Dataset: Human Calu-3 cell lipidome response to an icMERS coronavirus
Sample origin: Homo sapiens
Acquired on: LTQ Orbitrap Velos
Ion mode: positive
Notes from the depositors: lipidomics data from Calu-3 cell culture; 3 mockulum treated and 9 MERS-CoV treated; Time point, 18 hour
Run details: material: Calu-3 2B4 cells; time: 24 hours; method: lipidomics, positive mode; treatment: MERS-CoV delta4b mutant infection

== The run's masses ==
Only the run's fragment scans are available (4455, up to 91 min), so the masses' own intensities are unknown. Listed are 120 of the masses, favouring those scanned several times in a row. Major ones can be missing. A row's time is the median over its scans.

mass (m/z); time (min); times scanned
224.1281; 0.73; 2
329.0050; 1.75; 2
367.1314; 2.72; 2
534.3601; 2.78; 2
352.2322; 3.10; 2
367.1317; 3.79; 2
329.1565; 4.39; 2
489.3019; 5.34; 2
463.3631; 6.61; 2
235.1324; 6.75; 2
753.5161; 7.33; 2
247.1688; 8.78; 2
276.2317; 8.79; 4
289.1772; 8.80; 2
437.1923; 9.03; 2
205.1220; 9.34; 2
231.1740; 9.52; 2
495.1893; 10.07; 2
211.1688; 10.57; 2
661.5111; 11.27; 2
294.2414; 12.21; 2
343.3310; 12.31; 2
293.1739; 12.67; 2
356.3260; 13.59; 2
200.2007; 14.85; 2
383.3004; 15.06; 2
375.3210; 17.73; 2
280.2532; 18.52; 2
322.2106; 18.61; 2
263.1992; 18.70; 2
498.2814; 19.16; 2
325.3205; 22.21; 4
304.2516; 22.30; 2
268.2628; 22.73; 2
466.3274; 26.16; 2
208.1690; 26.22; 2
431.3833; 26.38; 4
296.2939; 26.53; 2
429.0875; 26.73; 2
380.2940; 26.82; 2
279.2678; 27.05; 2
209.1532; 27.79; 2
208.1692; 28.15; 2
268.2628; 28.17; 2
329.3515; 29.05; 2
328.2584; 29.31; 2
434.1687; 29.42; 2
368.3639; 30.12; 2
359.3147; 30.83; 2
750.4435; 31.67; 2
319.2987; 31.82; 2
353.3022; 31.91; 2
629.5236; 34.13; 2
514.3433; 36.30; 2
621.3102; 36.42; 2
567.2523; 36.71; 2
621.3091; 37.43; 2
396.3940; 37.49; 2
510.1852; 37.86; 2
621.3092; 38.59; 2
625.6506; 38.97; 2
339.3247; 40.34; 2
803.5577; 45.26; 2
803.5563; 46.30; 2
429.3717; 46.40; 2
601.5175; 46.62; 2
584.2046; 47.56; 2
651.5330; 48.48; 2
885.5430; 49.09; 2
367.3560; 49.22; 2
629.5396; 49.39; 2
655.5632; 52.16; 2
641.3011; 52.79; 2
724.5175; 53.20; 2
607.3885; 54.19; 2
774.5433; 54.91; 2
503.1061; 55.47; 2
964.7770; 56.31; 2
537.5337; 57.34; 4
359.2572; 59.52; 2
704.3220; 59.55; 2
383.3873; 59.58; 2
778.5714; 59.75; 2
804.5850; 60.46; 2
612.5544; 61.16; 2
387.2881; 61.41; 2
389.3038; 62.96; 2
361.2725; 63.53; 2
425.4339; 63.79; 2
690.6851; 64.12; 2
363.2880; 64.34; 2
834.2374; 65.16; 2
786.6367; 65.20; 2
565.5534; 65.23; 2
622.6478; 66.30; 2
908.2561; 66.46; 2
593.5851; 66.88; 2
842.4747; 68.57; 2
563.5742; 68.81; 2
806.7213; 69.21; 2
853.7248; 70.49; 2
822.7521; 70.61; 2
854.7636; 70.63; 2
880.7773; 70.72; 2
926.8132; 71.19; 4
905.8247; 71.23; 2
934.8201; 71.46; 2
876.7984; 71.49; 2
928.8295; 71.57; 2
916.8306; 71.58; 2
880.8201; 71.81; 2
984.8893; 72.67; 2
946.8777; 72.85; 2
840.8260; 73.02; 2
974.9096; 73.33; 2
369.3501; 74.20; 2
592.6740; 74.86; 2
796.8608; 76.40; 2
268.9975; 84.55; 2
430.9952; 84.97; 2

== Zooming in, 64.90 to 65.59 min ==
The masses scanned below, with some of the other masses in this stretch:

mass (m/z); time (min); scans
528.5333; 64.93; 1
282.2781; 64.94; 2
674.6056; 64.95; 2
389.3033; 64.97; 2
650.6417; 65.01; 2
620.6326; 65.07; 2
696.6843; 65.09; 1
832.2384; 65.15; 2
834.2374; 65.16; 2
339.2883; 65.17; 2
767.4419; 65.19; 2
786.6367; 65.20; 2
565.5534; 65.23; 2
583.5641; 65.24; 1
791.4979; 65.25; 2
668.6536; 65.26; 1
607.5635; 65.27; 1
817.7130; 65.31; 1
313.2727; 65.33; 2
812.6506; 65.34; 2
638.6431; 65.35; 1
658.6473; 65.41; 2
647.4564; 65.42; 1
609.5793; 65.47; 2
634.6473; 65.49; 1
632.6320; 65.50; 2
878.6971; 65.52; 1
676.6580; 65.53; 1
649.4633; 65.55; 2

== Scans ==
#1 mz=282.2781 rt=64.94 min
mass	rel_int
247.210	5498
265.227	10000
Ion formula C18H36NO+; adduct and structure open. This scan alone may not settle the call. Much of the strong signal is not assigned to this ion.

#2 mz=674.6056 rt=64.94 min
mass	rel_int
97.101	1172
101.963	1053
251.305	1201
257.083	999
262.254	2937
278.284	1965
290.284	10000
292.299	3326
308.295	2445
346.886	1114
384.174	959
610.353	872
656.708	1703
A weak lead: Cer 43:4;O3, C43H79NO4, [M+H]+. This scan alone may not settle the call.
Peaks:
m/z 308.295 C20H38NO+
m/z 292.299 C20H38N+
m/z 290.284 C20H36N+
m/z 278.284 C19H36N+
m/z 97.101 C7H13+

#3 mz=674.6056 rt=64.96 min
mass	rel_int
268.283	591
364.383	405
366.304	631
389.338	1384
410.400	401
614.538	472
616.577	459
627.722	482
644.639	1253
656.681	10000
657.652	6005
Tentative composition C43H80NO4+. This scan alone may not settle the call.

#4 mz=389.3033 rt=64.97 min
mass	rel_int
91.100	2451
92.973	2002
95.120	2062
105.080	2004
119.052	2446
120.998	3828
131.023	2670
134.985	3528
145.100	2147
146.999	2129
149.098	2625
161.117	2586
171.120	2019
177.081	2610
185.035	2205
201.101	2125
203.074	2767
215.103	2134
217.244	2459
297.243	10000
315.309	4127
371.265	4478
Tentative composition C25H41O3+.

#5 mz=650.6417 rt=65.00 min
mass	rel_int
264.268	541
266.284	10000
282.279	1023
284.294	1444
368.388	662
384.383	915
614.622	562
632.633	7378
A weak lead: Cer 42:1;O2, C42H83NO3, [M+H]+.
Peaks:
m/z 632.633 C42H82NO2+ (H2O lost)
m/z 614.622 C42H80NO+ (2 H2O lost)
m/z 384.383 C24H50NO2+
m/z 368.388 C24H50NO+
m/z 284.294 C18H38NO+
m/z 282.279 C18H36NO+
m/z 266.284 C18H36N+
m/z 264.268 C18H34N+

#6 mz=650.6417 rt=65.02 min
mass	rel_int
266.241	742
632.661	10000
Tentative composition C42H84NO3+. This scan alone may not settle the call. Much of the strong signal is not assigned to this ion.

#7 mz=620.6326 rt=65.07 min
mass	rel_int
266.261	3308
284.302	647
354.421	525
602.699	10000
Ion formula C41H82NO2+; adduct and structure open. This scan alone may not settle the call. Much of the strong signal is not assigned to this ion.

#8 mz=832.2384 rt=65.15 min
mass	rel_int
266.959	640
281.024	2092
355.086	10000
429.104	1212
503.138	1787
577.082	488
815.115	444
Likely siloxane background ion. This scan alone may not settle the call.

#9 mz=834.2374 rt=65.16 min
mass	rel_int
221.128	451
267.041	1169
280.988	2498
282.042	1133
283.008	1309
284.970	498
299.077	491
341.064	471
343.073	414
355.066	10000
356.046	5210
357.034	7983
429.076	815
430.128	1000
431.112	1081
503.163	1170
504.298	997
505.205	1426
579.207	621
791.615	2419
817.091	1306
Likely siloxane background ion. This scan alone may not settle the call.

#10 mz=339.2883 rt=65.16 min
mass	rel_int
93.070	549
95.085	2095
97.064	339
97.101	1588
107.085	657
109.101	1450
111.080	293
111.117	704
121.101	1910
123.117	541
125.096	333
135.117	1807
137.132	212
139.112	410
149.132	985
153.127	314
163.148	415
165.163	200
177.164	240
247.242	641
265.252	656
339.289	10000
Likely formula C21H40O4 ([M+H-H2O]+, ion C21H39O3+).
Peaks:
m/z 339.289 C21H39O3+ precursor
m/z 265.252 C18H33O+ (C3H6O2 lost)
m/z 247.242 C18H31+ (C3H8O3 lost)
m/z 177.164 C13H21+
m/z 165.163 C12H21+
m/z 163.148 C12H19+
m/z 153.127 C10H17O+
m/z 149.132 C11H17+
m/z 139.112 C9H15O+
m/z 137.132 C10H17+
m/z 135.117 C10H15+
m/z 125.096 C8H13O+
m/z 123.117 C9H15+
m/z 121.101 C9H13+
m/z 111.117 C8H15+
m/z 111.080 C7H11O+
m/z 109.101 C8H13+
m/z 107.085 C8H11+
m/z 97.101 C7H13+
m/z 97.064 C6H9O+
m/z 95.085 C7H11+
m/z 93.070 C7H9+

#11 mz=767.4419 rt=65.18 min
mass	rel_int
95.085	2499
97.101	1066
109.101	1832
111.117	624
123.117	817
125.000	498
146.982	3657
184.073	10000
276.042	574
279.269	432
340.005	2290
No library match. No confident formula. Low-mass fragments fit 123.117 C9H15+, 111.117 C8H15+, 109.101 C8H13+, 97.101 C7H13+, 95.085 C7H11+.

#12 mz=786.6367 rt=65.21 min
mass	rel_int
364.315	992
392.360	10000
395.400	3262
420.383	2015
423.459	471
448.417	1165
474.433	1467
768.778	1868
Ion formula C45H89NO7P+; adduct and structure open. This scan alone may not settle the call.

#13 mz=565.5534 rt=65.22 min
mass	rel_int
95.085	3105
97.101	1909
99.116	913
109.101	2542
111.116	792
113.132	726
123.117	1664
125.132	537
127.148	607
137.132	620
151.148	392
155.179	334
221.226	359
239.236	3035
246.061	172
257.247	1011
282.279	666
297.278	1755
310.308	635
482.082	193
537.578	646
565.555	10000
Tentative composition C37H73O3+. Another ion of the same compound would help confirm this.
Peaks:
m/z 565.555 C37H73O3+ precursor
m/z 297.278 C19H37O2+
m/z 257.247 C16H33O2+
m/z 239.236 C16H31O+
m/z 221.226 C16H29+
m/z 155.179 C11H23+
m/z 151.148 C11H19+
m/z 137.132 C10H17+
m/z 127.148 C9H19+
m/z 125.132 C9H17+
m/z 123.117 C9H15+
m/z 113.132 C8H17+
m/z 111.116 C8H15+
m/z 109.101 C8H13+
m/z 99.116 C7H15+
m/z 97.101 C7H13+
m/z 95.085 C7H11+

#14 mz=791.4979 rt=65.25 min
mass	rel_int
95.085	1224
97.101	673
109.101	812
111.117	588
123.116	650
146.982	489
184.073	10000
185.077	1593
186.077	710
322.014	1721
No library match. No confident formula. Low-mass fragments fit 123.116 C9H15+, 111.117 C8H15+, 109.101 C8H13+, 97.101 C7H13+, 95.085 C7H11+.

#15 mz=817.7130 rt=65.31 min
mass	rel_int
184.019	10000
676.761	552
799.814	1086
Tentative composition C47H98N2O6P+. This scan alone may not settle the call.

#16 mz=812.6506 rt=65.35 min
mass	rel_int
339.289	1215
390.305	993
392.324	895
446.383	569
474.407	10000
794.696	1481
Likely formula C47H90NO7P ([M+H]+, ion C47H91NO7P+). This scan alone may not settle the call.
Peaks:
m/z 474.407 C27H57NO3P+
m/z 339.289 C21H39O3+

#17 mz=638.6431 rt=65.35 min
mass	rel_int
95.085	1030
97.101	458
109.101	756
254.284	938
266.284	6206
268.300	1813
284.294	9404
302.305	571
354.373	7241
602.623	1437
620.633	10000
Likely the lipid Cer 41:0;O2 (C41H83NO3, [M+H]+).
Peaks:
m/z 620.633 C41H82NO2+ (H2O lost)
m/z 602.623 C41H80NO+ (2 H2O lost)
m/z 354.373 C23H48NO+
m/z 302.305 C18H40NO2+
m/z 284.294 C18H38NO+
m/z 268.300 C18H38N+
m/z 266.284 C18H36N+
m/z 254.284 C17H36N+
m/z 109.101 C8H13+
m/z 97.101 C7H13+
m/z 95.085 C7H11+

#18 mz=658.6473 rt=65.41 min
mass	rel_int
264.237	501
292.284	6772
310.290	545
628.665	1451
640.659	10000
Ion formula C44H84NO2+; adduct and structure open. This scan alone may not settle the call. Much of the strong signal is not assigned to this ion.

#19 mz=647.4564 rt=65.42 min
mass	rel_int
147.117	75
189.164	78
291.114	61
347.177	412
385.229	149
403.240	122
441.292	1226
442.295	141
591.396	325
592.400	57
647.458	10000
Tentatively Irgafos 168, CC(C)(C)c1ccc(OP(Oc2ccc(C(C)(C)C)cc2C(C)(C)C)Oc2ccc(C(C)(C)C)cc2C(C)(C)C)c(C(C)(C)C)c1 (C42H63O3P, [M+H]+). Class: Benzene and substituted derivatives.
Peaks:
m/z 647.458 C42H64O3P+ precursor
m/z 591.396 C38H56O3P+ (C4H8 lost)
m/z 403.240 C24H36O3P+
m/z 347.177 C20H28O3P+
m/z 291.114 C16H20O3P+
m/z 189.164 C14H21+
m/z 147.117 C11H15+
Possible structures for C42H63O3P [M+H]+ (probability):
Irgafos 168, CC(C)(C)c1ccc(OP(Oc2ccc(C(C)(C)C)cc2C(C)(C)C)Oc2ccc(C(C)(C)C)cc2C(C)(C)C)c(C(C)(C)C)c1 (0.61)
tris(3,5-ditert-butylphenyl) phosphite, CC(C)(C)c1cc(OP(Oc2cc(C(C)(C)C)cc(C(C)(C)C)c2)Oc2cc(C(C)(C)C)cc(C(C)(C)C)c2)cc(C(C)(C)C)c1 (0.07)
something else (0.32)

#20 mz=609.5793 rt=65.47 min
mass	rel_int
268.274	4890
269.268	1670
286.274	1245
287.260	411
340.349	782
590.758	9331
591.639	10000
Likely inorganic or metal-containing ion. This scan alone may not settle the call.

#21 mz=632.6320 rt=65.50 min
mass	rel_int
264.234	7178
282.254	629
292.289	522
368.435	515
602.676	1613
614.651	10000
Ion formula C42H82NO2+; adduct and structure open. This scan alone may not settle the call. Much of the strong signal is not assigned to this ion.

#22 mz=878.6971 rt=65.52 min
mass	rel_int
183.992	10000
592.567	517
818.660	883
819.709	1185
Tentative composition C52H97NO7P+. This scan alone may not settle the call.
Peaks:
m/z 592.567 C38H74NO3+
m/z 183.992 C7H5O4P+•

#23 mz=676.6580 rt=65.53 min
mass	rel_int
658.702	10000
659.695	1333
Ion formula C44H86NO3+; adduct and structure open. This scan alone may not settle the call.

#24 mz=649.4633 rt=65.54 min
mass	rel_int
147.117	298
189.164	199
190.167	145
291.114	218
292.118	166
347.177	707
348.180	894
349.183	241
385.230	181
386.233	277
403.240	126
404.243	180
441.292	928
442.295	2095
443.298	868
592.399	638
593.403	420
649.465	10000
Tentative composition C42H64O3P+. What was isolated is the M+2 isotope of that ion.

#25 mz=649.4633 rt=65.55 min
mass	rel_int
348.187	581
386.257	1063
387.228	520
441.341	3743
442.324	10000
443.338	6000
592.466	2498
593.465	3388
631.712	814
Tentative composition C42H64O3P+. What was isolated is the M+2 isotope of that ion.

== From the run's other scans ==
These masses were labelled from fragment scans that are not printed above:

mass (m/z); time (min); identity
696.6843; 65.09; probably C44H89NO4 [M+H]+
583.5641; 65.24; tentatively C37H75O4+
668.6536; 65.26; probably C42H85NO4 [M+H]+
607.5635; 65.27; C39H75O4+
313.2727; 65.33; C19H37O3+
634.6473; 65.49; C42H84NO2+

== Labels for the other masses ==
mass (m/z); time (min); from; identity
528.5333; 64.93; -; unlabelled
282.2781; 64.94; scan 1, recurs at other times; probably C18H36NO+ (the spectrum may be mixed) (perhaps background, or a peak's tail)
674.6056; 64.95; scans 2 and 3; tentatively Cer 43:4;O3, C43H79NO4 [M+H]+
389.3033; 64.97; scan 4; tentatively C25H41O3+
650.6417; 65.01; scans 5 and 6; tentatively Cer 42:1;O2, C42H83NO3 [M+H]+
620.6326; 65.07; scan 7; probably C41H82NO2+ (the spectrum may be mixed)
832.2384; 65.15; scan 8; probably a siloxane background ion
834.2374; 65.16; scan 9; probably a siloxane background ion
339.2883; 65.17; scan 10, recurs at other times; probably C21H40O4 [M+H-H2O]+ (perhaps background, or a peak's tail)
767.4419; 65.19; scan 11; unlabelled
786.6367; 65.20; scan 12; probably C45H89NO7P+
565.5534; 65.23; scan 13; tentatively C37H73O3+
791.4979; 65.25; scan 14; unlabelled
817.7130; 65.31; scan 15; tentatively C47H98N2O6P+
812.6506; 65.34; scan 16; probably C47H90NO7P [M+H]+
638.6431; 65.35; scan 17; likely Cer 41:0;O2, C41H83NO3 [M+H]+
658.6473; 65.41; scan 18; probably C44H84NO2+ (the spectrum may be mixed)
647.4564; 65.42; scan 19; tentatively Irgafos 168, C42H63O3P [M+H]+, usually a lab contaminant
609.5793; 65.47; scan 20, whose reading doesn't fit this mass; unlabelled
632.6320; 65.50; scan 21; probably C42H82NO2+ (the spectrum may be mixed)
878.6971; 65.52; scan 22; tentatively C52H97NO7P+
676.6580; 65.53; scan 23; probably C44H86NO3+
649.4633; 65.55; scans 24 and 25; perhaps an isotope peak of C42H64O3P+